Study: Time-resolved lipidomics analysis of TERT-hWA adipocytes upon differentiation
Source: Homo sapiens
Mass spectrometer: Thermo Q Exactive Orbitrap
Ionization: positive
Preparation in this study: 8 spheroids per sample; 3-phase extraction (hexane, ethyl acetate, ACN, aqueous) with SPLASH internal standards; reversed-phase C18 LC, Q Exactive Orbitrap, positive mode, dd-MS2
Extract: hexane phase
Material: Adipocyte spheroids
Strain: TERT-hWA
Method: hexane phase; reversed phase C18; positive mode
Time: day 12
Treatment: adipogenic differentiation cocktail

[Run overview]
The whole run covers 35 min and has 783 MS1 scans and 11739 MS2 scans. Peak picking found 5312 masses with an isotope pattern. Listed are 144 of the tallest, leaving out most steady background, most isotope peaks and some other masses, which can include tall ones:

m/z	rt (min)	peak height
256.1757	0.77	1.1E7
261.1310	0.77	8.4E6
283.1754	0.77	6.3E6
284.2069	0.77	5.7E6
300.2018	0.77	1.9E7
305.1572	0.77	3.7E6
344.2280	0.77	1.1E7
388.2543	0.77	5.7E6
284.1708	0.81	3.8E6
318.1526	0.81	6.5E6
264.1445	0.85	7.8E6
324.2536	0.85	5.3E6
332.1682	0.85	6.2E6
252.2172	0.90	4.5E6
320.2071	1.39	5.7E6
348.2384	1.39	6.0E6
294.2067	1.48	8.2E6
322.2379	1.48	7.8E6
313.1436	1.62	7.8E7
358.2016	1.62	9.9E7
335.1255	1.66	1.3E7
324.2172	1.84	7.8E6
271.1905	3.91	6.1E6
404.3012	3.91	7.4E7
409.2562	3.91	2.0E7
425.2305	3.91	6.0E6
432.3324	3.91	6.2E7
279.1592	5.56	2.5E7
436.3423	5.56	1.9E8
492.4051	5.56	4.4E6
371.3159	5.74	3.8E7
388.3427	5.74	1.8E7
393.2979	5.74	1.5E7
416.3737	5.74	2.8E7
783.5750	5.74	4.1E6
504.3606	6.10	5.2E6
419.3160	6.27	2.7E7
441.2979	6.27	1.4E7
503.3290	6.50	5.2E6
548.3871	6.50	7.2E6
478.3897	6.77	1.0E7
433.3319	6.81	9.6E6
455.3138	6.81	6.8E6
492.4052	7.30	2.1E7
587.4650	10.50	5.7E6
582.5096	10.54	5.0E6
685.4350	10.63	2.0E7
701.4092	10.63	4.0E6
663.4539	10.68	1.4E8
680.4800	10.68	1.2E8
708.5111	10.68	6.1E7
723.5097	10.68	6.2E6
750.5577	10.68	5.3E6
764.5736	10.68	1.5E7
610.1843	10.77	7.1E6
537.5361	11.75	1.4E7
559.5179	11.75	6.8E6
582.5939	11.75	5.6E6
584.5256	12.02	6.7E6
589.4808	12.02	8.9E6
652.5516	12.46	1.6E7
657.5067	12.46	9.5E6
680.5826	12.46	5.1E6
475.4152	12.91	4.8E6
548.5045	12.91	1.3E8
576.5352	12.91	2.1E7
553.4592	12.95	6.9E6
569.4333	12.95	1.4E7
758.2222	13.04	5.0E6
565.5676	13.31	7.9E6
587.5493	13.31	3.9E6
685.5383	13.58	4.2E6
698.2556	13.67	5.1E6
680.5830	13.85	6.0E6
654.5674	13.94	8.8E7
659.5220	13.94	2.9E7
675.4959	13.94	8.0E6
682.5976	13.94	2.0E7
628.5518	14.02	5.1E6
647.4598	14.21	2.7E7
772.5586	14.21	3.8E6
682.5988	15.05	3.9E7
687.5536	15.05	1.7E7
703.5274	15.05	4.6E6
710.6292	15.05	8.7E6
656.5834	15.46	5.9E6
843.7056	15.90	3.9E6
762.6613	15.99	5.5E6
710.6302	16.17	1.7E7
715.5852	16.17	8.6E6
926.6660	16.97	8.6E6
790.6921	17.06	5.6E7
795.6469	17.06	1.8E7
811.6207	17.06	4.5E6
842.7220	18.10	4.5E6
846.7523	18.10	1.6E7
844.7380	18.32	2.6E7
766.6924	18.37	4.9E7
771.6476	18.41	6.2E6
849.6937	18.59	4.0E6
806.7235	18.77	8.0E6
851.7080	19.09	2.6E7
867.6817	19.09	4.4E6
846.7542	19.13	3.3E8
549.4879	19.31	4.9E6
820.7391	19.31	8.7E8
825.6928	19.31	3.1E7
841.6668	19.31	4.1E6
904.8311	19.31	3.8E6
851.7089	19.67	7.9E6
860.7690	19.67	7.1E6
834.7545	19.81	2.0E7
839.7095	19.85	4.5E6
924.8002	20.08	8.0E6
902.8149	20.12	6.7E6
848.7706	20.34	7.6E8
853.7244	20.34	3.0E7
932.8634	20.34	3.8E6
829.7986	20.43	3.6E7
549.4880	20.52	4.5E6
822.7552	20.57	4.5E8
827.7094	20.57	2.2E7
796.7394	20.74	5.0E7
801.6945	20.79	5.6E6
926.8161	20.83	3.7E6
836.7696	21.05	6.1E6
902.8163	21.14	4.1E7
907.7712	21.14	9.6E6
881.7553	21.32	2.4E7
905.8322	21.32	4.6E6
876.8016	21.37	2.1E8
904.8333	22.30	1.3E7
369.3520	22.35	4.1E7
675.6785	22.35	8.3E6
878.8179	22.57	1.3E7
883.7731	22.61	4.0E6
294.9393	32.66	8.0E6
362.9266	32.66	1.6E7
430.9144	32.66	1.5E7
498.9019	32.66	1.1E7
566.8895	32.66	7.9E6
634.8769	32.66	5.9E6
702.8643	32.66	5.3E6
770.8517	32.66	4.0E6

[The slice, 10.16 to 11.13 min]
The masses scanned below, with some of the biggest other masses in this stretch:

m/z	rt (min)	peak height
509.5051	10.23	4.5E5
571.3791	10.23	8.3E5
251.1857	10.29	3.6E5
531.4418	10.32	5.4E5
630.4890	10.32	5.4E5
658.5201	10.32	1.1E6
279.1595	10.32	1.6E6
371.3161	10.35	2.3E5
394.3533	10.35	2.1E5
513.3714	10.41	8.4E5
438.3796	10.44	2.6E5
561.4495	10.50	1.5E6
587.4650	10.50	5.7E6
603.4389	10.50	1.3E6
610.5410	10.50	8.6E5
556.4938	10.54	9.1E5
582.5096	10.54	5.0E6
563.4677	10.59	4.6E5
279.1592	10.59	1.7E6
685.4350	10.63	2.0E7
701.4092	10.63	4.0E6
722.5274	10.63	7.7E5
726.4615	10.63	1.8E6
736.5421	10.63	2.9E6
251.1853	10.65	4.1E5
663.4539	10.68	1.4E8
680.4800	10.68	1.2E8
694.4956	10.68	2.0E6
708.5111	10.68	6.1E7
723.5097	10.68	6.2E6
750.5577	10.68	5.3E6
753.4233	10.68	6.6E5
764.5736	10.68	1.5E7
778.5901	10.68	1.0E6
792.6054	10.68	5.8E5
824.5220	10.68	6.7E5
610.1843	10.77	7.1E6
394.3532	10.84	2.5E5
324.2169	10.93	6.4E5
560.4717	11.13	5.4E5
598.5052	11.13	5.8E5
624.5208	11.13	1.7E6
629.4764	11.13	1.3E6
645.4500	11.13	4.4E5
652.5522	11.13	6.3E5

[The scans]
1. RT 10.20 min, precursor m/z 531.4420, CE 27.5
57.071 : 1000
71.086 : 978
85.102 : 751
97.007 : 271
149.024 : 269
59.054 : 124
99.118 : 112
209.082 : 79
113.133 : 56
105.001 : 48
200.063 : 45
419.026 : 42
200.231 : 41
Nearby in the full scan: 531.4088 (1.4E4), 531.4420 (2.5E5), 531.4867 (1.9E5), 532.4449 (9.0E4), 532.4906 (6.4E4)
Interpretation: Tentative composition C34H59O4+. (p = 0.81). Likely class: Benzene and substituted derivatives.
Peak assignments: 209.082: C11H13O4+; 149.024: C8H5O3+; 113.133: C8H17+; 99.118: C7H15+; 85.102: C6H13+; 71.086: C5H11+; 57.071: C4H9+

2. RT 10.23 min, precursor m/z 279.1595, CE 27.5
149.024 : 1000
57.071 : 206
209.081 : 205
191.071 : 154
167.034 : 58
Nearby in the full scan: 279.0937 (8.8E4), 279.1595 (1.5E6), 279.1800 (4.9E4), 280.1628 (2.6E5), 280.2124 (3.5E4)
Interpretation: Likely formula C16H22O4 ([M+H]+, ion C16H23O4+). (p = 0.96).
Peak assignments: 209.081: C11H13O4+ (loss of C5H10); 191.071: C11H11O3+ (loss of C5H12O); 167.034: C8H7O4+; 149.024: C8H5O3+; 57.071: C4H9+
Chance of each structure for C16H22O4 [M+H]+: 0.06 2-O-pentan-2-yl 1-O-propyl benzene-1,2-dicarboxylate, CCCOC(=O)c1ccccc1C(=O)OC(C)CCC; 0.04 Dibutyl phthalate, CCCCOC(=O)c1ccccc1C(=O)OCCCC; 0.03 Diisobutyl phthalate, CC(C)COC(=O)c1ccccc1C(=O)OCC(C)C; 0.87 other

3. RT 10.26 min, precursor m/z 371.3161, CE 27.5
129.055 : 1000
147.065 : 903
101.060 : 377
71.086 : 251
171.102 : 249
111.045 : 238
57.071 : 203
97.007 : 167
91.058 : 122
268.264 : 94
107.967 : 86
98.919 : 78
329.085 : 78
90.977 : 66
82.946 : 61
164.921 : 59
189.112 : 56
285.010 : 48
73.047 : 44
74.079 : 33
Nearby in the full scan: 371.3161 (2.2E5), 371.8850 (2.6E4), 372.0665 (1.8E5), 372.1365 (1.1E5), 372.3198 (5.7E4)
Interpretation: Tentative: Di(2-ethylhexyl) adipate (C22H42O4, [M+H]+), CCCCC(CC)COC(=O)CCCCC(=O)OCC(CC)CCCC, or a close isomer.
Peak assignments: 147.065: C6H11O4+; 129.055: C6H9O3+; 111.045: C6H7O2+; 101.060: C5H9O2+; 71.086: C5H11+; 57.071: C4H9+

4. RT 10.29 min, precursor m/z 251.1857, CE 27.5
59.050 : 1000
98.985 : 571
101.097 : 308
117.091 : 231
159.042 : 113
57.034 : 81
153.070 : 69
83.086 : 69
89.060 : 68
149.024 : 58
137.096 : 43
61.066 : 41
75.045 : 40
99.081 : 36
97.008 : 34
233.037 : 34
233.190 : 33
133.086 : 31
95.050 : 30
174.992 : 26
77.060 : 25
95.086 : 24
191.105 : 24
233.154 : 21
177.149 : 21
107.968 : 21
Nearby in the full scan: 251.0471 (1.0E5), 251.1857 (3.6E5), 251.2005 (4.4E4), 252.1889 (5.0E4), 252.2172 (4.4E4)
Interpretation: Likely formula C12H26O5 ([M+H]+, ion C12H27O5+). (p = 0.98). Likely class: Organooxygen compounds.
Peak assignments: 137.096: C9H13O+; 117.091: C6H13O2+; 101.097: C6H13O+; 89.060: C4H9O2+; 83.086: C6H11+; 61.066: C3H9O+; 59.050: C3H7O+; 57.034: C3H5O+
Chance of each structure for C12H26O5 [M+H]+: 0.31 Tetrapropylene glycol, CC(O)COC(C)COC(C)COC(C)CO; 0.06 1-[2-[2-(2-hydroxypropoxy)propoxy]propoxy]propan-2-ol, CC(O)COCC(C)OCC(C)OCC(C)O; 0.05 3-[3-[3-(3-hydroxypropoxy)propoxy]propoxy]propan-1-ol, OCCCOCCCOCCCOCCCO; 0.03 CC(O)COC(C)COCC(C)OCC(C)O; 0.55 other

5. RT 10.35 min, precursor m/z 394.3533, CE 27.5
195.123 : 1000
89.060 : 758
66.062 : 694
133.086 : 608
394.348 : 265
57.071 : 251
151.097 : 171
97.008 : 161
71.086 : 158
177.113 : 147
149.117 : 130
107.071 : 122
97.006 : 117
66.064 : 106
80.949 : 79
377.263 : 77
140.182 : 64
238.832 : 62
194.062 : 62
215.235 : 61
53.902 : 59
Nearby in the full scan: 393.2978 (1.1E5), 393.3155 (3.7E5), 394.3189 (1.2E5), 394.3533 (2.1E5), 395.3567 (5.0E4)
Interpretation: Likely formula C21H44O5 ([M+NH4]+, ion C21H48NO5+). (p = 0.93).
Peak assignments: 195.123: C8H19O5+; 151.097: C6H15O4+; 149.117: C7H17O3+; 107.071: C4H11O3+; 71.086: C5H11+; 57.071: C4H9+
Chance of each structure for C21H44O5 [M+NH4]+: 0.13 2-[2-[2-(2-tridecoxyethoxy)ethoxy]ethoxy]ethanol, CCCCCCCCCCCCCOCCOCCOCCOCCO; 0.06 2-[2-[2-(2-tridecan-7-yloxyethoxy)ethoxy]ethoxy]ethanol, CCCCCCC(CCCCCC)OCCOCCOCCOCCO; 0.04 CCCCCCCCCCCC(C)OCCOCCOCCOCCO (in silico); 0.77 other

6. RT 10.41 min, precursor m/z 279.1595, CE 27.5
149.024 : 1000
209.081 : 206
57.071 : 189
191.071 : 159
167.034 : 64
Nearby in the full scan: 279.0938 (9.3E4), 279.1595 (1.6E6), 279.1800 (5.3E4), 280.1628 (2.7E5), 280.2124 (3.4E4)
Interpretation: Likely formula C16H22O4 ([M+H]+, ion C16H23O4+). (p = 0.96). Likely class: Benzene and substituted derivatives.
Peak assignments: 209.081: C11H13O4+ (loss of C5H10); 191.071: C11H11O3+ (loss of C5H12O); 167.034: C8H7O4+; 149.024: C8H5O3+; 57.071: C4H9+
Chance of each structure for C16H22O4 [M+H]+: 0.06 2-O-pentan-2-yl 1-O-propyl benzene-1,2-dicarboxylate, CCCOC(=O)c1ccccc1C(=O)OC(C)CCC; 0.04 Dibutyl phthalate, CCCCOC(=O)c1ccccc1C(=O)OCCCC; 0.03 Diisobutyl phthalate, CC(C)COC(=O)c1ccccc1C(=O)OCC(C)C; 0.87 other

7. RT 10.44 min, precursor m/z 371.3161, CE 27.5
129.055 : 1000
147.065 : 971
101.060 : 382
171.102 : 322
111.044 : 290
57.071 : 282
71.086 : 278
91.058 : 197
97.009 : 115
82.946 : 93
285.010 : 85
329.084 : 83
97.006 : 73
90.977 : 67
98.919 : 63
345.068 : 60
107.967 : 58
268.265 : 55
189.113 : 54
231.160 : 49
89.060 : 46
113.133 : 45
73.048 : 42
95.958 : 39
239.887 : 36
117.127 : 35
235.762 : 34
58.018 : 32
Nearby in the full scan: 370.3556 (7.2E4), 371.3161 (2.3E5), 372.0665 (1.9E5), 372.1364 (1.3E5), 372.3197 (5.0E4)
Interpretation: C22H42O4, [M+H]+: Di(2-ethylhexyl) adipate or an isomer (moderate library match). C(CC)CC(CC)COC(=O)CCCCC(=O)OCC(CC)CCCC.
Peak assignments: 147.065: C6H11O4+; 129.055: C6H9O3+; 111.044: C6H7O2+; 101.060: C5H9O2+; 71.086: C5H11+; 57.071: C4H9+

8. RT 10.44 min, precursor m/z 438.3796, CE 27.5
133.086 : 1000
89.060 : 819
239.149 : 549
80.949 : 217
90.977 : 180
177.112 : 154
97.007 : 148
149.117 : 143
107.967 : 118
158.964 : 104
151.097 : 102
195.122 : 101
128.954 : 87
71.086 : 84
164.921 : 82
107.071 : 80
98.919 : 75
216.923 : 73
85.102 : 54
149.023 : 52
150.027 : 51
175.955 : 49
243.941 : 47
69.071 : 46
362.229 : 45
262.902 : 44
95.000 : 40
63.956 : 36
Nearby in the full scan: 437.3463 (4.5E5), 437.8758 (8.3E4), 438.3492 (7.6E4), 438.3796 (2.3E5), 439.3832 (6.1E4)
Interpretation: Likely formula C23H48O6 ([M+NH4]+, ion C23H52NO6+). (p = 0.90).
Peak assignments: 239.149: C10H23O6+; 151.097: C6H15O4+; 149.117: C7H17O3+; 107.071: C4H11O3+; 85.102: C6H13+; 71.086: C5H11+; 69.071: C5H9+

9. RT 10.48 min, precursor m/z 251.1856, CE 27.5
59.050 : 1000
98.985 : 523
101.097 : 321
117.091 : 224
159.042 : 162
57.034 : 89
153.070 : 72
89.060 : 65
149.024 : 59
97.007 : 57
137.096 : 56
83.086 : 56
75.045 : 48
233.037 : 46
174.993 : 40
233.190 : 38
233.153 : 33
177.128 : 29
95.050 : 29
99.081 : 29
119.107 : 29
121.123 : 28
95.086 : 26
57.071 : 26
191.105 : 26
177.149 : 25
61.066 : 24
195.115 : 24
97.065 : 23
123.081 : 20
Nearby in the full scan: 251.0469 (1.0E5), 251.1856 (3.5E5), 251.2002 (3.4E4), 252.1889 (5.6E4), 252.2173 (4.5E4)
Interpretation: Likely formula C12H26O5 ([M+H]+, ion C12H27O5+). (p = 0.98).
Peak assignments: 137.096: C9H13O+; 117.091: C6H13O2+; 101.097: C6H13O+; 89.060: C4H9O2+; 83.086: C6H11+; 75.045: C3H7O2+; 59.050: C3H7O+; 57.034: C3H5O+
Chance of each structure for C12H26O5 [M+H]+: 0.31 Tetrapropylene glycol, CC(O)COC(C)COC(C)COC(C)CO; 0.06 1-[2-[2-(2-hydroxypropoxy)propoxy]propoxy]propan-2-ol, CC(O)COCC(C)OCC(C)OCC(C)O; 0.05 3-[3-[3-(3-hydroxypropoxy)propoxy]propoxy]propan-1-ol, OCCCOCCCOCCCOCCCO; 0.03 CC(O)COC(C)COCC(C)OCC(C)O; 0.55 other

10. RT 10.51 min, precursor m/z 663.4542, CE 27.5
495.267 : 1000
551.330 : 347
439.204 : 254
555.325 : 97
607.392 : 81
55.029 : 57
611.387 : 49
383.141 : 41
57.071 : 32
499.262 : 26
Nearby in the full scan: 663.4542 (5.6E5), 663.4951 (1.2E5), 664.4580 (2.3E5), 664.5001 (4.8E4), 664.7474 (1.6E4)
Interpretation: C42H63O4P, seen as [M+H]+. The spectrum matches Tris(2,4-di-tert-butylphenyl)phosphate, CC(C)(C)c1ccc(OP(=O)(Oc2ccc(C(C)(C)C)cc2C(C)(C)C)Oc2ccc(C(C)(C)C)cc2C(C)(C)C)c(C(C)(C)C)c1 (MSI level 2).
Peak assignments: 607.392: C38H56O4P+ (loss of C4H8); 551.330: C34H48O4P+; 495.267: C30H40O4P+; 439.204: C26H32O4P+; 383.141: C22H24O4P+

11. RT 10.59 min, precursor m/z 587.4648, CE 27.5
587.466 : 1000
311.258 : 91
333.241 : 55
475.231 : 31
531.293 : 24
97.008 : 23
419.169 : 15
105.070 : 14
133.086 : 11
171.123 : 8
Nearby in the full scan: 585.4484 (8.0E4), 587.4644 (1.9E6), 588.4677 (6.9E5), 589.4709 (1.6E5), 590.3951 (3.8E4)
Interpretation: Likely formula C35H64O5 ([M+Na]+, ion C35H64NaO5+). (p = 0.93).
Peak assignments: 587.466: precursor; 333.241: C19H34NaO3+; 105.070: C8H9+

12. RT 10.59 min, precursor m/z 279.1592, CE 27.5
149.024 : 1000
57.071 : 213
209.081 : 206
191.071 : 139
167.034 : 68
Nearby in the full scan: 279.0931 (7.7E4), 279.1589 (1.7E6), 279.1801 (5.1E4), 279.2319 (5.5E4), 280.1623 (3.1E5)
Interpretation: Likely formula C16H22O4 ([M+H]+, ion C16H23O4+). (p = 0.96).
Peak assignments: 209.081: C11H13O4+ (loss of C5H10); 191.071: C11H11O3+ (loss of C5H12O); 167.034: C8H7O4+; 149.024: C8H5O3+; 57.071: C4H9+
Chance of each structure for C16H22O4 [M+H]+: 0.06 2-O-pentan-2-yl 1-O-propyl benzene-1,2-dicarboxylate, CCCOC(=O)c1ccccc1C(=O)OC(C)CCC; 0.04 Dibutyl phthalate, CCCCOC(=O)c1ccccc1C(=O)OCCCC; 0.03 Diisobutyl phthalate, CC(C)COC(=O)c1ccccc1C(=O)OCC(C)C; 0.87 other

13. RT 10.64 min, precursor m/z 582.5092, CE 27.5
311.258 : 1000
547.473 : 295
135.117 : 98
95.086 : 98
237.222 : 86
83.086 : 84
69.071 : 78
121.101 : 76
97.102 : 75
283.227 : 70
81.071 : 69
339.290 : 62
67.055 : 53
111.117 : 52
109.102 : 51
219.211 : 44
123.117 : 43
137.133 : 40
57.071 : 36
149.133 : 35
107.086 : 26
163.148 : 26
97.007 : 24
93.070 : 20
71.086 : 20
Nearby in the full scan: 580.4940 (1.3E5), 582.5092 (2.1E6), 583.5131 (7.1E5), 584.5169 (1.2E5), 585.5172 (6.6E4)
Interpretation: Appears at about the same time as scan 11, and together they fit one molecule, C35H64O5, as [M+Na]+ there and [M+NH4]+ here. The fragments point to diacylglycerol: DG 16:1_16:1, C35H64O5, [M+NH4]+.
Peak assignments: 547.473: C35H63O4+ (loss of H2O + NH3); 339.290: C21H39O3+; 311.258: C19H35O3+; 283.227: C17H31O3+; 237.222: C16H29O+; 219.211: C16H27+; 137.133: C10H17+; 135.117: C10H15+; 123.117: C9H15+; 121.101: C9H13+; 111.117: C8H15+; 109.102: C8H13+; 97.102: C7H13+; 95.086: C7H11+; 83.086: C6H11+; 81.071: C6H9+; 69.071: C5H9+; 67.055: C5H7+

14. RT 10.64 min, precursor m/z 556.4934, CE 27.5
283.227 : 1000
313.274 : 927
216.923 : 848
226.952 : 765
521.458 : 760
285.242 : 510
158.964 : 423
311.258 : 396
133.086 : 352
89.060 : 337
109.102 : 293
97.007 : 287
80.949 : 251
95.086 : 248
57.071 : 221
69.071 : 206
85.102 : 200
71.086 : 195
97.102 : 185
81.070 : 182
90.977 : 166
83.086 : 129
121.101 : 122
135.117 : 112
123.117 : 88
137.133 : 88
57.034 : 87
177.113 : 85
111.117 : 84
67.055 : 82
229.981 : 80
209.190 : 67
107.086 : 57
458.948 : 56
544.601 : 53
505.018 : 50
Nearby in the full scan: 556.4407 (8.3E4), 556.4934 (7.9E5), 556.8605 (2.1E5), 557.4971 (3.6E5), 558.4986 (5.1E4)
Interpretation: Level 3: DG 30:1 | C33H62O5 | [M+NH4]+.
Peak assignments: 521.458: C33H61O4+ (loss of H2O + NH3); 313.274: C19H37O3+; 311.258: C19H35O3+; 283.227: C17H31O3+; 137.133: C10H17+; 135.117: C10H15+; 123.117: C9H15+; 121.101: C9H13+; 111.117: C8H15+; 109.102: C8H13+; 107.086: C8H11+; 97.102: C7H13+; 95.086: C7H11+; 85.102: C6H13+; 83.086: C6H11+; 81.070: C6H9+; 71.086: C5H11+; 69.071: C5H9+; 67.055: C5H7+; 57.071: C4H9+; 57.034: C3H5O+

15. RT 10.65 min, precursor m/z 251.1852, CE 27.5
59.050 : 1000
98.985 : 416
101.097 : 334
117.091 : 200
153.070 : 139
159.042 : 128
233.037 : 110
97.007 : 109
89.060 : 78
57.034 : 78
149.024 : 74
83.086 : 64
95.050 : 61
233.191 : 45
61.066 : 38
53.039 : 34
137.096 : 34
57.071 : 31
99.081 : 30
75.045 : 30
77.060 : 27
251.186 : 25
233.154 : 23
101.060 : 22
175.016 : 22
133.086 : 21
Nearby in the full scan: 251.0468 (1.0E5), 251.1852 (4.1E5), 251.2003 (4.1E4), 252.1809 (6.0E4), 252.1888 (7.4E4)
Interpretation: Likely formula C12H26O5 ([M+H]+, ion C12H27O5+). (p = 0.98). Likely class: Organooxygen compounds.
Peak assignments: 251.186: precursor; 117.091: C6H13O2+; 101.097: C6H13O+; 95.050: C6H7O+; 89.060: C4H9O2+; 83.086: C6H11+; 59.050: C3H7O+; 57.034: C3H5O+
Chance of each structure for C12H26O5 [M+H]+: 0.31 Tetrapropylene glycol, CC(O)COC(C)COC(C)COC(C)CO; 0.06 1-[2-[2-(2-hydroxypropoxy)propoxy]propoxy]propan-2-ol, CC(O)COCC(C)OCC(C)OCC(C)O; 0.05 3-[3-[3-(3-hydroxypropoxy)propoxy]propoxy]propan-1-ol, OCCCOCCCOCCCOCCCO; 0.03 CC(O)COC(C)COCC(C)OCC(C)O; 0.55 other

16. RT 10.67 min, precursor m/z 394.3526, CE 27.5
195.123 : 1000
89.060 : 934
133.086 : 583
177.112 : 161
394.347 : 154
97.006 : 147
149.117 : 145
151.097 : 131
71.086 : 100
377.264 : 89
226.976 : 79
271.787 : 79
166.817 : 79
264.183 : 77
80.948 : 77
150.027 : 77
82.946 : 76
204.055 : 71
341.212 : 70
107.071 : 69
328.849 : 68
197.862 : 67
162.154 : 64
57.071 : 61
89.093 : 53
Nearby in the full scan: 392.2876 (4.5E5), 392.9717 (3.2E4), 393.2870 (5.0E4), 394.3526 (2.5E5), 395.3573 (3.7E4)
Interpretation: Likely formula C21H44O5 ([M+NH4]+, ion C21H48NO5+). (p = 0.94).
Peak assignments: 195.123: C8H19O5+; 151.097: C6H15O4+; 149.117: C7H17O3+; 107.071: C4H11O3+; 71.086: C5H11+; 57.071: C4H9+
Chance of each structure for C21H44O5 [M+NH4]+: 0.13 2-[2-[2-(2-tridecoxyethoxy)ethoxy]ethoxy]ethanol, CCCCCCCCCCCCCOCCOCCOCCOCCO; 0.06 2-[2-[2-(2-tridecan-7-yloxyethoxy)ethoxy]ethoxy]ethanol, CCCCCCC(CCCCCC)OCCOCCOCCOCCO; 0.04 CCCCCCCCCCCC(C)OCCOCCOCCOCCO (in silico); 0.77 other

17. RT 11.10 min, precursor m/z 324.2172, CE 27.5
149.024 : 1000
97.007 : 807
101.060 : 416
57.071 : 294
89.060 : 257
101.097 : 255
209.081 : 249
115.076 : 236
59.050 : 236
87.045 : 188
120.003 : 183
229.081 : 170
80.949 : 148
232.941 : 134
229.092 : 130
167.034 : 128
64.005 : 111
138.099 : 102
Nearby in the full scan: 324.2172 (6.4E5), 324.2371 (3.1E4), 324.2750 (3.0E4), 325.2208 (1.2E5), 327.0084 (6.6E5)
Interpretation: Likely formula C18H26O4 ([M+NH4]+, ion C18H30NO4+). (p = 0.71).
Peak assignments: 209.081: C11H13O4+; 167.034: C8H7O4+; 149.024: C8H5O3+; 115.076: C6H11O2+; 101.097: C6H13O+; 101.060: C5H9O2+; 87.045: C4H7O2+; 59.050: C3H7O+; 57.071: C4H9+
Chance of each structure for C18H26O4 [M+NH4]+: 0.16 2-O-heptyl 1-O-propyl benzene-1,2-dicarboxylate, CCCCCCCOC(=O)c1ccccc1C(=O)OCCC; 0.06 CCCOC(=O)c1ccccc1C(=O)OC(C(C)C)C(C)C; 0.05 4-O-heptyl 1-O-propyl benzene-1,4-dicarboxylate, CCCCCCCOC(=O)c1ccc(C(=O)OCCC)cc1; 0.03 3-O-heptyl 1-O-propyl benzene-1,3-dicarboxylate, CCCCCCCOC(=O)c1cccc(C(=O)OCCC)c1; 0.70 other

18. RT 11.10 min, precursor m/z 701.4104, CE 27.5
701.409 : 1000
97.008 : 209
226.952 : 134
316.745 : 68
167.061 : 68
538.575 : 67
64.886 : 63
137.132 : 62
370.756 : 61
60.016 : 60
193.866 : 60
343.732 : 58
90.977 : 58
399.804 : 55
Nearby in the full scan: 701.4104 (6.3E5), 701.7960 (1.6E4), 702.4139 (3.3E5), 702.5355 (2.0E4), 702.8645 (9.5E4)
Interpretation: This mass peaks at the same time as that of scan 10, and together they fit one molecule, C42H63O4P, as [M+H]+ there and [M+K]+ here. That would make the ion C42H63KO4P+.

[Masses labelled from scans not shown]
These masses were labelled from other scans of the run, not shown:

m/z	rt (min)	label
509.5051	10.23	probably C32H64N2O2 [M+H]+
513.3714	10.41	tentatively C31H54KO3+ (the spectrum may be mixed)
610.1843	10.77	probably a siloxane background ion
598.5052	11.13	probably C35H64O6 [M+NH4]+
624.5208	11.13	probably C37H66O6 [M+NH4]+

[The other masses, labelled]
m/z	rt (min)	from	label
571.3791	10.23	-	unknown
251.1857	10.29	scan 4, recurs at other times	probably C12H26O5 [M+H]+ (perhaps background, or a peak's tail)
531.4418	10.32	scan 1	tentatively C34H59O4+
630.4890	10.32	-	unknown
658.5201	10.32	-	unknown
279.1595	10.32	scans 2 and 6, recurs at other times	probably C16H22O4 [M+H]+ (perhaps background, or a peak's tail)
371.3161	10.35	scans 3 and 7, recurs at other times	tentatively Di(2-ethylhexyl) adipate or an isomer, C22H42O4 [M+H]+, usually a lab contaminant (perhaps background, or a peak's tail)
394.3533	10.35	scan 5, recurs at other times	probably C21H44O5 [M+NH4]+ (perhaps background, or a peak's tail)
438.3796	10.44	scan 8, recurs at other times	probably C23H48O6 [M+NH4]+ (perhaps background, or a peak's tail)
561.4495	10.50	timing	probably [M+Na]+ of the molecule that gives 556.4938 (DG 30:1)
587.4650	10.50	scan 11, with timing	probably [M+Na]+ of the molecule that gives 582.5096 (DG 16:1_16:1)
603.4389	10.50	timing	probably [M+K]+ of the molecule that gives 582.5096 (DG 16:1_16:1)
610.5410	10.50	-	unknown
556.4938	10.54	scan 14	DG 30:1, C33H62O5 [M+NH4]+
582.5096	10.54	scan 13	DG 16:1_16:1, C35H64O5 [M+NH4]+
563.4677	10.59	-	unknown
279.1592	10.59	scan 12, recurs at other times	probably C16H22O4 [M+H]+ (perhaps background, or a peak's tail)
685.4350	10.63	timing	probably [M+Na]+ of the molecule that gives 663.4539 (putatively Tris(2,4-di-tert-butylphenyl)phosphate), usually a lab contaminant
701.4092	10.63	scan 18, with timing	probably [M+K]+ of the molecule that gives 663.4539 (putatively Tris(2,4-di-tert-butylphenyl)phosphate), usually a lab contaminant
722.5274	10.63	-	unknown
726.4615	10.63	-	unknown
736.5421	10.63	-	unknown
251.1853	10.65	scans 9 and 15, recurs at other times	probably C12H26O5 [M+H]+ (perhaps background, or a peak's tail)
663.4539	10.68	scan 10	putatively Tris(2,4-di-tert-butylphenyl)phosphate, C42H63O4P [M+H]+, usually a lab contaminant
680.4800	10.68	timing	probably [M+NH4]+ of the molecule that gives 663.4539 (putatively Tris(2,4-di-tert-butylphenyl)phosphate), usually a lab contaminant
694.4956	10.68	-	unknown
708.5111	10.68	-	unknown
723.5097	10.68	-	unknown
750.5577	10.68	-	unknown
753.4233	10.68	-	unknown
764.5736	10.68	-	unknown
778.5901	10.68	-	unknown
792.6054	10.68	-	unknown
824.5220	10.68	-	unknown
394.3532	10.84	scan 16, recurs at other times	probably C21H44O5 [M+NH4]+ (perhaps background, or a peak's tail)
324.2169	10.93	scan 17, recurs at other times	probably C18H26O4 [M+NH4]+ (perhaps background, or a peak's tail)
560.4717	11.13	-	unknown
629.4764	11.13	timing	probably [M+Na]+ of the molecule that gives 624.5208 (C37H66O6)
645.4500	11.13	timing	probably [M+K]+ of the molecule that gives 624.5208 (C37H66O6)
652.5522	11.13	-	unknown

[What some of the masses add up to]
- At 10.54 min, 3 masses probably come from one molecule, DG 16:1_16:1 (C35H64O5): 582.5096 [M+NH4]+, 587.4650 [M+Na]+ and 603.4389 [M+K]+.
- At 10.54 min, 2 masses probably come from one molecule, DG 30:1 (C33H62O5): 556.4938 [M+NH4]+ and 561.4495 [M+Na]+.
- At 10.68 min, 4 masses probably come from one molecule, putatively Tris(2,4-di-tert-butylphenyl)phosphate (C42H63O4P), usually a lab contaminant: 663.4539 [M+H]+, 685.4350 [M+Na]+, 680.4800 [M+NH4]+ and 701.4092 [M+K]+.
- At 11.13 min, 3 masses probably come from one molecule, C37H66O6: 624.5208 [M+NH4]+, 629.4764 [M+Na]+ and 645.4500 [M+K]+.